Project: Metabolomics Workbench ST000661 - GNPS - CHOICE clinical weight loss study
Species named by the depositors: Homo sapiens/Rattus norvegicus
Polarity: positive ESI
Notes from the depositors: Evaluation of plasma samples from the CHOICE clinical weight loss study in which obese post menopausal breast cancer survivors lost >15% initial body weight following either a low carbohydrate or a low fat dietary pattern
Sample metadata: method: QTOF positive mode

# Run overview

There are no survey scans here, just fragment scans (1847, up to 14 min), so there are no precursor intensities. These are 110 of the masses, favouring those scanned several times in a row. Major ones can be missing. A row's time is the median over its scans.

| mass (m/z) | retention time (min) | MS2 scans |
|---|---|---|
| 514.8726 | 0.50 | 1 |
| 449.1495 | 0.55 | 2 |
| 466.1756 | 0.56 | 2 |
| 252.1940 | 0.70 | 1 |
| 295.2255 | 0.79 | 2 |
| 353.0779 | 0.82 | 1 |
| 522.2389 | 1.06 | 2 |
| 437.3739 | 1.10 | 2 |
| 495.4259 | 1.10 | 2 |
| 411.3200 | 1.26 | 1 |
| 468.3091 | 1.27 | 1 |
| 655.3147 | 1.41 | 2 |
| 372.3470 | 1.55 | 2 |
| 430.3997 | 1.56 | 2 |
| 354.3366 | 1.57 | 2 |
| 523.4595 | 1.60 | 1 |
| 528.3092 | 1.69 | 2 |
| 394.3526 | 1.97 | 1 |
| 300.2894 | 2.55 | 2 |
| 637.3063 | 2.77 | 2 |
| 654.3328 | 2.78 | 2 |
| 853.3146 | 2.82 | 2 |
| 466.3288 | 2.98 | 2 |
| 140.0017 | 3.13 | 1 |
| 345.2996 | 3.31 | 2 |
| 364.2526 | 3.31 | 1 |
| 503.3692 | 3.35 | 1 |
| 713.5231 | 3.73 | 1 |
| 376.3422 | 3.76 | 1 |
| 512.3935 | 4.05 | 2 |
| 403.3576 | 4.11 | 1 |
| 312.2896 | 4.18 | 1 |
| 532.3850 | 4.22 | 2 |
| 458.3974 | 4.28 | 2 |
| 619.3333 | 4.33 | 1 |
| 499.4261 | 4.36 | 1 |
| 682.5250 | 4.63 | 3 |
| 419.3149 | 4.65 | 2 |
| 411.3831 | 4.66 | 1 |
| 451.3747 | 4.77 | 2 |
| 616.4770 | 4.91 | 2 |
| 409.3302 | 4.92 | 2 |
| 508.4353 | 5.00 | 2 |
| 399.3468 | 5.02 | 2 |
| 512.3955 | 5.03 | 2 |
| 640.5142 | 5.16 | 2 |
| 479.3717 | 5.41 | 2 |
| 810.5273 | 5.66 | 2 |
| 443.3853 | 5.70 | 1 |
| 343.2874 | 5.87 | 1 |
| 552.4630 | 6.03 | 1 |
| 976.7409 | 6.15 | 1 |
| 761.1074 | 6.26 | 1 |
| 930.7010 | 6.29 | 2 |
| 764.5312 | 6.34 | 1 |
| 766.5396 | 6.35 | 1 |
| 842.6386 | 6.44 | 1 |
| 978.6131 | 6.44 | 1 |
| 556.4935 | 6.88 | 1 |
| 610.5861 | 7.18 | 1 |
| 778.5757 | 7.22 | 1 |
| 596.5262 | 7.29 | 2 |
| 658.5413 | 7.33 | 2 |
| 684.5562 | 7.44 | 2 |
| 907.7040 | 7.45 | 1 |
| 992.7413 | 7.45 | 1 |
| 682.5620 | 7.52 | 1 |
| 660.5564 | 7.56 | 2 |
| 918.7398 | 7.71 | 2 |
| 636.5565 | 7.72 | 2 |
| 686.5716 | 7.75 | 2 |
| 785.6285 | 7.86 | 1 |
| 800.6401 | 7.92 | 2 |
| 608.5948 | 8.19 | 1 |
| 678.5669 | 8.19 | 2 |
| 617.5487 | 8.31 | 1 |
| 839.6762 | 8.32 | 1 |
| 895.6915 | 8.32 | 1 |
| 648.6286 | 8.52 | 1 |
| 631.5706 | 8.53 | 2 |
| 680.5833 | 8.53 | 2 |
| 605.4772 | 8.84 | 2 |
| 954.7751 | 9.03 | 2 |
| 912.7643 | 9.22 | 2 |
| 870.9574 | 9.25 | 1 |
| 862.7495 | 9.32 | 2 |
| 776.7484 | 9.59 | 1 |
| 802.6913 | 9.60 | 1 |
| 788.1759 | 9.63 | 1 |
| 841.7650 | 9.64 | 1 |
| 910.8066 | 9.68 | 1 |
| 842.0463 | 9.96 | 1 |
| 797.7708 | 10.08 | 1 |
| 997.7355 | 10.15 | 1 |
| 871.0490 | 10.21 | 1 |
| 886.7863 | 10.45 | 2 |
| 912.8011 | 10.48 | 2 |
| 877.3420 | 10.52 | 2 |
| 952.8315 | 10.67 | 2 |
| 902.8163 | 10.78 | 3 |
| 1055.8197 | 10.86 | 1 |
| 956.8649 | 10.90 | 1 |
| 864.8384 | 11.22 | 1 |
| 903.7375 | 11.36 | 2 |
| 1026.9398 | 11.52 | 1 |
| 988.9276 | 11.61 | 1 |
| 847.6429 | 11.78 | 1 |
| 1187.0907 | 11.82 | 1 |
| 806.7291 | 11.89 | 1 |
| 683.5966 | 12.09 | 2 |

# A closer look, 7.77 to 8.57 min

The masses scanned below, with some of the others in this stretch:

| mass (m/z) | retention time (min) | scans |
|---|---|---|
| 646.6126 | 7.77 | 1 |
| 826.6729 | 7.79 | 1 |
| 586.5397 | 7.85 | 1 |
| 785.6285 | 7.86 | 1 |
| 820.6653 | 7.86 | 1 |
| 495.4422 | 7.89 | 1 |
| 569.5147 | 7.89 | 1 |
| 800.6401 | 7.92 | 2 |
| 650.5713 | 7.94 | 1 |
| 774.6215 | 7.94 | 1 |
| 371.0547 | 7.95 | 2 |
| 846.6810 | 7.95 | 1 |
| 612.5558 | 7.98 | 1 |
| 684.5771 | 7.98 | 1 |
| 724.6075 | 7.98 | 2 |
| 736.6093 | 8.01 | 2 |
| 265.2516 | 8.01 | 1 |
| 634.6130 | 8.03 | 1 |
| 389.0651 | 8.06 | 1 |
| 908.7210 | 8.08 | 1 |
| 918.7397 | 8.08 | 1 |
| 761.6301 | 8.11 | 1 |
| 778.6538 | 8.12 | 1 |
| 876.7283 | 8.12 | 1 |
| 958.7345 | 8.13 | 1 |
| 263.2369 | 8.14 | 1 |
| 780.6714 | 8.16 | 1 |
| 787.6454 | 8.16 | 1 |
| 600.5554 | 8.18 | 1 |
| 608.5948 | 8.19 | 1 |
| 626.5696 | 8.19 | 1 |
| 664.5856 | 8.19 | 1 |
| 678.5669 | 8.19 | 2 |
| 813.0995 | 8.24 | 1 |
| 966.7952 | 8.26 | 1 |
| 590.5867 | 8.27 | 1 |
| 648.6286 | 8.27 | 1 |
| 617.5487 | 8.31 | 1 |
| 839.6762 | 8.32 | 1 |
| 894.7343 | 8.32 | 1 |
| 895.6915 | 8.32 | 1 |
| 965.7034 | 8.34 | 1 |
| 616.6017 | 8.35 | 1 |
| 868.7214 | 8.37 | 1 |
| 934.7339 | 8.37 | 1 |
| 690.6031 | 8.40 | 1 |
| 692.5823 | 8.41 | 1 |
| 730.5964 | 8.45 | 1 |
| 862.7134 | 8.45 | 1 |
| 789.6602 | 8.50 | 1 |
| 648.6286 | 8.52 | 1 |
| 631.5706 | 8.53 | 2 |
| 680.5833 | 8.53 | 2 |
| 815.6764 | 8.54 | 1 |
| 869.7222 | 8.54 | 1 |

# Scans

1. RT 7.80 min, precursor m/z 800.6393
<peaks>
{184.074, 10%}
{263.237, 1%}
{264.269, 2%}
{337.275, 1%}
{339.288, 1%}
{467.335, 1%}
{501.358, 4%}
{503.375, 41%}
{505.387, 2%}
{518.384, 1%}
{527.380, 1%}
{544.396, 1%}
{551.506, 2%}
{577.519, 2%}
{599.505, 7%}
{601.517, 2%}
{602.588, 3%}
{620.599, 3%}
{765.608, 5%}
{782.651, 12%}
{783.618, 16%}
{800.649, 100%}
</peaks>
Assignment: Neutral losses: NH3 to 783.618, H2O + NH3 to 765.608. Formula: undetermined. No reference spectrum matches.

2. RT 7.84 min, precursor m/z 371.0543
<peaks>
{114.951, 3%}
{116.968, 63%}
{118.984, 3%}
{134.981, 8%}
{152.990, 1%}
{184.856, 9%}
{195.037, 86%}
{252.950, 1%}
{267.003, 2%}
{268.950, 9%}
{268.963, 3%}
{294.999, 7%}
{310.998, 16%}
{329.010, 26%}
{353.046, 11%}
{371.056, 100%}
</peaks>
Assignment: Likely metal adduct ion.

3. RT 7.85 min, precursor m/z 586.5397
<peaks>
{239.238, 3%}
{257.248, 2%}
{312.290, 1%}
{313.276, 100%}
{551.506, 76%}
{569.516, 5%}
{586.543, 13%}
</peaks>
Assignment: DG 16:0_16:0, C35H68O5, [M+NH4]+; diacylglycerol by its class-specific fragments. Branching and the place of the chain on the backbone are not determined.
Peaks: 313.276 = C19H37O3+ | 551.506 = C35H67O4+ (H2O + NH3 lost) | 569.516 = C35H69O5+ (NH3 lost) | 586.543 = C35H72NO5+ precursor

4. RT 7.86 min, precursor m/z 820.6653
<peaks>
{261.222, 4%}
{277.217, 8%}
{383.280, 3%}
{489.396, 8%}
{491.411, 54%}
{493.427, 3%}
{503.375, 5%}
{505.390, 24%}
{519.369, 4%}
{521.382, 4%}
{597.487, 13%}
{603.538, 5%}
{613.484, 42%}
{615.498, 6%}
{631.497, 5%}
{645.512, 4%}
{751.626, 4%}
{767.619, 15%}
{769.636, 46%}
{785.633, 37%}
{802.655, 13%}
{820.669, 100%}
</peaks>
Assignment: Best ion formula, uncertain: C49H90NO8+.
Peaks: 261.222 = C18H29O+ | 277.217 = C18H29O2+ | 383.280 = C22H39O5+ | 489.396 = C31H53O4+ | 491.411 = C31H55O4+ | 493.427 = C31H57O4+ | 503.375 = C31H51O5+ | 505.390 = C31H53O5+ | 519.369 = C31H51O6+ | 521.382 = C31H53O6+ | 603.538 = C39H71O4+ | 615.498 = C39H67O5+ | 631.497 = C39H67O6+ (C10H23NO2 lost) | 645.512 = C40H69O6+ (C9H21NO2 lost) | 767.619 = C49H83O6+ (2 H2O + NH3 lost) | 785.633 = C49H85O7+ (H2O + NH3 lost) | 802.655 = C49H88NO7+ (H2O lost) | 820.669 = C49H90NO8+ precursor

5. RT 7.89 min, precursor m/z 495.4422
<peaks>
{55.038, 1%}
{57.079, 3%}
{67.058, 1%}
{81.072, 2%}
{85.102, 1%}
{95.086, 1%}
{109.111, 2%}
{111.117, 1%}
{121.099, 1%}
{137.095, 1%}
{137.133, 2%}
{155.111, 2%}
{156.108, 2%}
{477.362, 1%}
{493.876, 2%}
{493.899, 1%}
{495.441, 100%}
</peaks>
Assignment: Low-mass fragments fit 137.133 C10H17+, 111.117 C8H15+, 95.086 C7H11+, 85.102 C6H13+. Formula: undetermined. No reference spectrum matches.

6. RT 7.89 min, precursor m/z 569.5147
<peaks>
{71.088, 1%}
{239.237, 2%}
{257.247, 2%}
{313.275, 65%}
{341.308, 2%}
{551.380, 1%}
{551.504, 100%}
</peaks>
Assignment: Elutes with scan 3, and together they fit one molecule, C35H68O5, as [M+NH4]+ there and [M+H]+ here. That would make the ion C35H69O5+.
Peaks: 313.275 = C19H37O3+ | 551.504 = C35H67O4+ (H2O lost)

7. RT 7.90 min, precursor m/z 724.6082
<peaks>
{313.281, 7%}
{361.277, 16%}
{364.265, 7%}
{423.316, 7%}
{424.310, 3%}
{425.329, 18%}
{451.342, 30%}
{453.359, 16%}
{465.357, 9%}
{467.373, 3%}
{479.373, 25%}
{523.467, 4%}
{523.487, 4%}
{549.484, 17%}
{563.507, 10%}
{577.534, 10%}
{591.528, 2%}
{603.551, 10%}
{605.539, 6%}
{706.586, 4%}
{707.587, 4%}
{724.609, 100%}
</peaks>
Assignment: Best ion formula, uncertain: C43H82NO7+.
Peaks: 364.265 = C25H34NO+ | 425.329 = C25H45O5+ | 451.342 = C27H47O5+ | 453.359 = C27H49O5+ | 465.357 = C28H49O5+ | 467.373 = C28H51O5+ | 479.373 = C29H51O5+ | 563.507 = C36H67O4+ (C7H15NO3 lost) | 577.534 = C41H69O+ | 605.539 = C35H73O7+ (C8H9N lost) | 707.587 = C43H79O7+ (NH3 lost) | 724.609 = C43H82NO7+ precursor

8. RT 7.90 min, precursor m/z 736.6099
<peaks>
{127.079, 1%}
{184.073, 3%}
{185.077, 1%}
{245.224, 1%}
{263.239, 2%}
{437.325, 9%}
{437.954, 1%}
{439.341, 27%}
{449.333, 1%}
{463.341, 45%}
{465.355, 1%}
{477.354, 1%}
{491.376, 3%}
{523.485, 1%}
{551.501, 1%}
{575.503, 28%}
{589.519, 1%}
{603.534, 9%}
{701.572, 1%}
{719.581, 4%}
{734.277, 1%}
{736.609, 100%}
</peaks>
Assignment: Best ion formula, uncertain: C44H82NO7+.
Chance of each structure for C44H78O7 [M+NH4]+: 0.15 CCC=CCCCCOC(CCCCC(=O)OCC(CO)COC(=O)CCCCCCCC=CCC=CCCCCC)OCCCCC=CCC | 0.13 CCCCCC=CCC=CCCCCCCCC(=O)OCC(CO)COC(=O)CCC(OCCC=CCCCCC)OCCC=CCCCCC | 0.72 other
Peaks: 437.325 = C26H45O5+ | 439.341 = C26H47O5+ | 463.341 = C28H47O5+ | 491.376 = C30H51O5+ | 575.503 = C37H67O4+ (C7H15NO3 lost) | 603.534 = C39H71O4+ (C5H11NO3 lost) | 719.581 = C44H79O7+ (NH3 lost) | 736.609 = C44H82NO7+ precursor

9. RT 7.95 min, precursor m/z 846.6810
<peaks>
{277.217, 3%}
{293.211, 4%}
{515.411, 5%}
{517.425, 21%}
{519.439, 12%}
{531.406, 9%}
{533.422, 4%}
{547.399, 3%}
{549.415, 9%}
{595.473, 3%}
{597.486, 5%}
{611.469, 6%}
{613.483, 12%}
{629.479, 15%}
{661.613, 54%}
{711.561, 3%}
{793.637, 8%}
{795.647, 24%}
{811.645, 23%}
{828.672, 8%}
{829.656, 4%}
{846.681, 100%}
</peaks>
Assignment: Best ion formula, uncertain: C51H92NO8+.
Peaks: 277.217 = C18H29O2+ | 293.211 = C18H29O3+ | 515.411 = C33H55O4+ | 517.425 = C33H57O4+ | 519.439 = C33H59O4+ | 531.406 = C33H55O5+ | 533.422 = C33H57O5+ | 547.399 = C33H55O6+ | 549.415 = C33H57O6+ | 597.486 = C39H65O4+ | 613.483 = C39H65O5+ | 629.479 = C39H65O6+ | 661.613 = C43H81O4+ (C8H11NO4 lost) | 793.637 = C51H85O6+ (2 H2O + NH3 lost) | 811.645 = C51H87O7+ (H2O + NH3 lost) | 828.672 = C51H90NO7+ (H2O lost) | 829.656 = C51H89O8+ (NH3 lost) | 846.681 = C51H92NO8+ precursor

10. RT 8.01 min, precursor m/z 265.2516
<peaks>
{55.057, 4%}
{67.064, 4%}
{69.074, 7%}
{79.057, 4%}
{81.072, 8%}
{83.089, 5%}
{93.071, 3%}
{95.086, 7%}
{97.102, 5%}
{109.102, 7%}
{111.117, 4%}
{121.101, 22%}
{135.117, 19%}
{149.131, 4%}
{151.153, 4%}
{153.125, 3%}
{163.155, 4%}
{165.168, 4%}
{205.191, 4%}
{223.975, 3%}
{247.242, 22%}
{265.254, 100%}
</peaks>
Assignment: Composition C18H33O+; not identified further. Possibly formed in the source.
Peaks: 95.086 = C7H11+ (C11H22O lost) | 97.102 = C7H13+ (C11H20O lost) | 109.102 = C8H13+ (C10H20O lost) | 111.117 = C8H15+ (C10H18O lost) | 121.101 = C9H13+ (C9H20O lost) | 135.117 = C10H15+ (C8H18O lost) | 247.242 = C18H31+ (H2O lost) | 265.254 = C18H33O+ precursor

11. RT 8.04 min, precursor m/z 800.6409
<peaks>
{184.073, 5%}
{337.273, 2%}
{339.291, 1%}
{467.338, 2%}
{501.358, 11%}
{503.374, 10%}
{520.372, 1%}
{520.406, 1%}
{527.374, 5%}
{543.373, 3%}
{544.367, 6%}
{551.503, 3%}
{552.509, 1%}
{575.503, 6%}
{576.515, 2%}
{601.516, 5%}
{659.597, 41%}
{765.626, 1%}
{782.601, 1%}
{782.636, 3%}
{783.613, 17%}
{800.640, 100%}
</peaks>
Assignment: Best ion formula, uncertain: C47H87NNaO7+. Another ion of the same compound would help confirm this.
Peaks: 501.358 = C29H50NaO5+ | 527.374 = C31H52NaO5+ | 601.516 = C37H70NaO4+ (C10H17NO3 lost) | 783.613 = C47H84NaO7+ (NH3 lost) | 800.640 = C47H87NNaO7+ precursor

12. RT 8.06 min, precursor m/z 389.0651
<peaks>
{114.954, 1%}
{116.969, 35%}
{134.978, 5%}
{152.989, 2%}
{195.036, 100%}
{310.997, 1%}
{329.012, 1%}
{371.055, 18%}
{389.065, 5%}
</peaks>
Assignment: The ion at 195.036 would be the monomer if this is a proton-bound dimer. Neutral losses: H2O to 371.055. Formula: undetermined. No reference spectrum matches.

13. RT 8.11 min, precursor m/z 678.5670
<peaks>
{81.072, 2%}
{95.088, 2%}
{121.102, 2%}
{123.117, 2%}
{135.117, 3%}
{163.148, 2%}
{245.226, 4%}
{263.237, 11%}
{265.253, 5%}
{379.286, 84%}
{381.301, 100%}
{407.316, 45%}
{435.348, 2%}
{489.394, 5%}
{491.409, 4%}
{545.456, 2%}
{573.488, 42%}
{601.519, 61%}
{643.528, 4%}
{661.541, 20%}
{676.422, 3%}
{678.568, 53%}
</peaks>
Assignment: Lipid: TG 38:3 (C41H72O6, [M+NH4]+).
Peaks: 263.237 = C18H31O+ | 265.253 = C18H33O+ | 379.286 = C23H39O4+ | 381.301 = C23H41O4+ | 407.316 = C25H43O4+ | 489.394 = C31H53O4+ (C10H23NO2 lost) | 573.488 = C37H65O4+ (C4H11NO2 lost) | 601.519 = C39H69O4+ (C2H7NO2 lost) | 643.528 = C41H71O5+ (H2O + NH3 lost) | 661.541 = C41H73O6+ (NH3 lost) | 678.568 = C41H76NO6+ precursor

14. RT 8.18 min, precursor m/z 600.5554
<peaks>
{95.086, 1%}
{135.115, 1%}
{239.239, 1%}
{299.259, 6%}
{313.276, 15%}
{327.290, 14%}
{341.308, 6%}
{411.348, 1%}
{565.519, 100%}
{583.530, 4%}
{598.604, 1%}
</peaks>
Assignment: Best ion formula, uncertain: C36H74NO5+.
Peaks: 299.259 = C18H35O3+ | 313.276 = C19H37O3+ | 327.290 = C20H39O3+ | 341.308 = C21H41O3+ | 565.519 = C36H69O4+ (H2O + NH3 lost)

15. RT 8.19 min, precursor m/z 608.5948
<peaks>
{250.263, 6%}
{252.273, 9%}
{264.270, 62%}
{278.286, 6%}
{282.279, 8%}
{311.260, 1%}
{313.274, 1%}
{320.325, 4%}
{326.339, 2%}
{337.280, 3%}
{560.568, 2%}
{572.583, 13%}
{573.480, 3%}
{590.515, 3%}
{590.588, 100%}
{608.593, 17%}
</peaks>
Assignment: Level 3: Cer 18:1;O2/21:0 | C39H77NO3 | [M+H]+.
Peaks: 264.270 = C18H34N+ | 278.286 = C19H36N+ | 282.279 = C18H36NO+ | 590.588 = C39H76NO2+ (H2O lost) | 608.593 = C39H78NO3+ precursor

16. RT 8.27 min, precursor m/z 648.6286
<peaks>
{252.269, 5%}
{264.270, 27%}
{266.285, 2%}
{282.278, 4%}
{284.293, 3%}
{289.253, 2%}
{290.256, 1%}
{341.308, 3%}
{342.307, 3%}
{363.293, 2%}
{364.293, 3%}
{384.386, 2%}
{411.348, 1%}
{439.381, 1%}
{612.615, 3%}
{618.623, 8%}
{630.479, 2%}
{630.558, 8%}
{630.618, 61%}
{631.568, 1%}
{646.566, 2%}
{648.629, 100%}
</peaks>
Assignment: Lipid: Cer 18:1;O2/24:1 (C42H81NO3, [M+H]+). Double-bond positions are not determined.
Peaks: 252.269 = C17H34N+ | 264.270 = C18H34N+ | 341.308 = C21H41O3+ | 618.623 = C41H80NO2+ (CH2O lost) | 630.618 = C42H80NO2+ (H2O lost) | 648.629 = C42H82NO3+ precursor

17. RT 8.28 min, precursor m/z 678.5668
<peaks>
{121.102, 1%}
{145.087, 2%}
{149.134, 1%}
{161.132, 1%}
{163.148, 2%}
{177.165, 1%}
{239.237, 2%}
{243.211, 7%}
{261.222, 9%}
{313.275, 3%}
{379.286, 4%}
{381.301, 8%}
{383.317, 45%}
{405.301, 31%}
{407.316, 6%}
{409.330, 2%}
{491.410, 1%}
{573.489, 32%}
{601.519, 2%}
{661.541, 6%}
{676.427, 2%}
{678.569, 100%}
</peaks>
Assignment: C41H76NO6+; most likely C41H72O6 as [M+NH4]+. No structure assigned.
Peaks: 145.087 = C7H13O3+ | 163.148 = C12H19+ | 243.211 = C18H27+ | 261.222 = C18H29O+ | 313.275 = C19H37O3+ | 379.286 = C23H39O4+ | 381.301 = C23H41O4+ | 383.317 = C23H43O4+ | 405.301 = C25H41O4+ | 407.316 = C25H43O4+ | 573.489 = C37H65O4+ (C4H11NO2 lost) | 601.519 = C39H69O4+ (C2H7NO2 lost) | 661.541 = C41H73O6+ (NH3 lost) | 678.569 = C41H76NO6+ precursor

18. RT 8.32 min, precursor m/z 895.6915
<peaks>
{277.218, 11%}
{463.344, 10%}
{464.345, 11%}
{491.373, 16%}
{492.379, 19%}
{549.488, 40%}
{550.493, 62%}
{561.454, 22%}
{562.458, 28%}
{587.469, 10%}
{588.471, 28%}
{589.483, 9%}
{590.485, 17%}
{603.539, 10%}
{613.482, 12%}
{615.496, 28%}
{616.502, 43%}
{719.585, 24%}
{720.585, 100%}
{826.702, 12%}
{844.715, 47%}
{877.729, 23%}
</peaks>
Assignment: Best ion formula, uncertain: C51H96N2O8P+.
Peaks: 277.218 = C18H29O2+ | 720.585 = C44H81O5P+•

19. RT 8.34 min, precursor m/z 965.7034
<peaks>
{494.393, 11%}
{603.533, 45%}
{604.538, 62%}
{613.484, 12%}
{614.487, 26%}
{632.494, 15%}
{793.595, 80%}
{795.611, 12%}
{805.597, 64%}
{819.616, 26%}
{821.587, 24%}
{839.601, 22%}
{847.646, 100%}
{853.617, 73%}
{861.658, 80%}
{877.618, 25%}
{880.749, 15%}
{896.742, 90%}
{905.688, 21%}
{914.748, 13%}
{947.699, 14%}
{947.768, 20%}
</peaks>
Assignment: Neutral losses: H2O to 947.699, C2H4O2 to 905.688. Formula: undetermined. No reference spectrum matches.

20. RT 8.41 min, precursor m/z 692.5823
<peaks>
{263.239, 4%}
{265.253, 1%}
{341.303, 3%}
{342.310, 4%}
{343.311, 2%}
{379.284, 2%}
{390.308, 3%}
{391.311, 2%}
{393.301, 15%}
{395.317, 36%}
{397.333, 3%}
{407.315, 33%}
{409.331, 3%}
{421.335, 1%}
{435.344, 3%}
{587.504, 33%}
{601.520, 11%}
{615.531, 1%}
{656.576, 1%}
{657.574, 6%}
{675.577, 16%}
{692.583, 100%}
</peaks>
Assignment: Composition C42H78NO6+; not identified further.
Peaks: 263.239 = C18H31O+ | 379.284 = C23H39O4+ | 393.301 = C24H41O4+ | 395.317 = C24H43O4+ | 397.333 = C24H45O4+ | 407.315 = C25H43O4+ | 409.331 = C25H45O4+ | 587.504 = C38H67O4+ (C4H11NO2 lost) | 601.520 = C39H69O4+ (C3H9NO2 lost) | 657.574 = C42H75NO4+• | 675.577 = C42H77NO5+• | 692.583 = C42H78NO6+ precursor

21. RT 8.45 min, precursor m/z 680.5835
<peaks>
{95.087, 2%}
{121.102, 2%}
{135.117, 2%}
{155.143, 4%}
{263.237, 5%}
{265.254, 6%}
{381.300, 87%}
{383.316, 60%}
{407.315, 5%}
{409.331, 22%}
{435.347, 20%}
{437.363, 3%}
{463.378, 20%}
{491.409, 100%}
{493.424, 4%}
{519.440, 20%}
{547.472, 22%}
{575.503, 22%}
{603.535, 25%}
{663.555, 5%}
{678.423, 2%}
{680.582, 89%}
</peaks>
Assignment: Level 3: TG 38:2 | C41H74O6 | [M+NH4]+. Only the total of carbons and double bonds is known.
Peaks: 155.143 = C10H19O+ | 263.237 = C18H31O+ | 265.254 = C18H33O+ | 381.300 = C23H41O4+ | 383.316 = C23H43O4+ | 407.315 = C25H43O4+ | 409.331 = C25H45O4+ | 435.347 = C27H47O4+ | 463.378 = C29H51O4+ | 491.409 = C31H55O4+ (C10H23NO2 lost) | 519.440 = C33H59O4+ (C8H19NO2 lost) | 547.472 = C35H63O4+ (C6H15NO2 lost) | 575.503 = C37H67O4+ (C4H11NO2 lost) | 603.535 = C39H71O4+ (C2H7NO2 lost) | 663.555 = C41H75O6+ (NH3 lost) | 680.582 = C41H78NO6+ precursor

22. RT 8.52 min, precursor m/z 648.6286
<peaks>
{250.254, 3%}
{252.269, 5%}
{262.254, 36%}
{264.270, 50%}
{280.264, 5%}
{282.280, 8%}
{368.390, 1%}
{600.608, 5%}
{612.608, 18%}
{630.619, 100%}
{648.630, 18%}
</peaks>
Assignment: Lipid: Cer 42:2;O2 (C42H81NO3, [M+H]+).
Peaks: 252.269 = C17H34N+ | 262.254 = C18H32N+ | 264.270 = C18H34N+ | 280.264 = C18H34NO+ | 282.280 = C18H36NO+ | 600.608 = C41H78NO+ (CH4O2 lost) | 612.608 = C42H78NO+ (2 H2O lost) | 630.619 = C42H80NO2+ (H2O lost) | 648.630 = C42H82NO3+ precursor

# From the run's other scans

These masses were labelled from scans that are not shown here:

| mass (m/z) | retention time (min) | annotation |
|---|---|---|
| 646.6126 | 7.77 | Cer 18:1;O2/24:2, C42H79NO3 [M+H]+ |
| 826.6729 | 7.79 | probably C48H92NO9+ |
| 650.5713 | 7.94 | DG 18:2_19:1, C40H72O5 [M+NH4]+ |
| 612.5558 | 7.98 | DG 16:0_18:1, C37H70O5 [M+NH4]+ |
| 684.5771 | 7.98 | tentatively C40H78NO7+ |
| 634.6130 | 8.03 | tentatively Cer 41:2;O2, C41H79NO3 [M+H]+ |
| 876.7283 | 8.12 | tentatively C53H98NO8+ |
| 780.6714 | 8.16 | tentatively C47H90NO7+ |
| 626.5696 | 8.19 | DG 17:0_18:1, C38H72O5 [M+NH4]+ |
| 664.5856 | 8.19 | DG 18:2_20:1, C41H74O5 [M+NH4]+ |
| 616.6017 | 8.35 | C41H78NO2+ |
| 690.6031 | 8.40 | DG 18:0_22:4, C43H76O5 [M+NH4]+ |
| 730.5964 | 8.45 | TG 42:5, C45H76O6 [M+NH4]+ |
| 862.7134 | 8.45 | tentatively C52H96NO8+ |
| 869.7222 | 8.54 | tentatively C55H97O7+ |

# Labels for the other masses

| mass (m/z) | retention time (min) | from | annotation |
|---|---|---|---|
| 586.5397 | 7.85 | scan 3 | DG 16:0_16:0, C35H68O5 [M+NH4]+ |
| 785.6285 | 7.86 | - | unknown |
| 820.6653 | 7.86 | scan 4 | tentatively C49H90NO8+ |
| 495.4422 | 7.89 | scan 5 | unknown |
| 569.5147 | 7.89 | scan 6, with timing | probably [M+H]+ of the molecule that gives 586.5397 (DG 16:0_16:0) |
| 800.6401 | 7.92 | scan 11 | tentatively C47H87NNaO7+ |
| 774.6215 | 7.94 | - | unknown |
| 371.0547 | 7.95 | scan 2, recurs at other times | probably a metal adduct ion (perhaps background, or a peak's tail) |
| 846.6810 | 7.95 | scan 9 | tentatively C51H92NO8+ |
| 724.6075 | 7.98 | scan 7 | tentatively C43H82NO7+ |
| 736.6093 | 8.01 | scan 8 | tentatively C44H82NO7+ |
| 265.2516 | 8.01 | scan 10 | probably C18H33O+ |
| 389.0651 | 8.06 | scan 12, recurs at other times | unknown (perhaps background, or a peak's tail) |
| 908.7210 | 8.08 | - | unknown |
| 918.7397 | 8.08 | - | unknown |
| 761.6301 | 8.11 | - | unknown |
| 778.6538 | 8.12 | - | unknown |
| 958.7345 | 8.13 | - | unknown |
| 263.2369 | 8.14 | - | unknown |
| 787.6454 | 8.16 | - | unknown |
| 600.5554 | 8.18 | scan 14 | tentatively C36H74NO5+ |
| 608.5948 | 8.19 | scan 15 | Cer 18:1;O2/21:0, C39H77NO3 [M+H]+ |
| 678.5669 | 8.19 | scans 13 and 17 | TG 38:3, C41H72O6 [M+NH4]+ |
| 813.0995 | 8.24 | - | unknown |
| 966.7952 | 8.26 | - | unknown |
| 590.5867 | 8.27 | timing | probably [M+H-H2O]+ of the molecule that gives 608.5948 (Cer 18:1;O2/21:0) |
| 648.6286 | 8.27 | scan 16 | Cer 18:1;O2/24:1, C42H81NO3 [M+H]+ |
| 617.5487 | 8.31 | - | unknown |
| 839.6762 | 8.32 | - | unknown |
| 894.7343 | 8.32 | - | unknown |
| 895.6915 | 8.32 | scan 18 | tentatively C51H96N2O8P+ |
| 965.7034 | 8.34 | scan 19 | unknown |
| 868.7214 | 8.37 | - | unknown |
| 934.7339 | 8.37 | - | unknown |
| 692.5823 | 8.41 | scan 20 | C42H78NO6+ |
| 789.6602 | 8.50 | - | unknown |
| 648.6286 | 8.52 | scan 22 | Cer 42:2;O2, C42H81NO3 [M+H]+ |
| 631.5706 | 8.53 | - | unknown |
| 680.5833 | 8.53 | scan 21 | TG 38:2, C41H74O6 [M+NH4]+ |
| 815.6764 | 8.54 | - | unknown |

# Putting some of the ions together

- At 7.85 min, 2 masses probably come from one molecule, DG 16:0_16:0 (C35H68O5): 586.5397 [M+NH4]+ and 569.5147 [M+H]+.
- At 8.19 min, 2 masses probably come from one molecule, Cer 18:1;O2/21:0 (C39H77NO3): 608.5948 [M+H]+ and 590.5867 [M+H-H2O]+.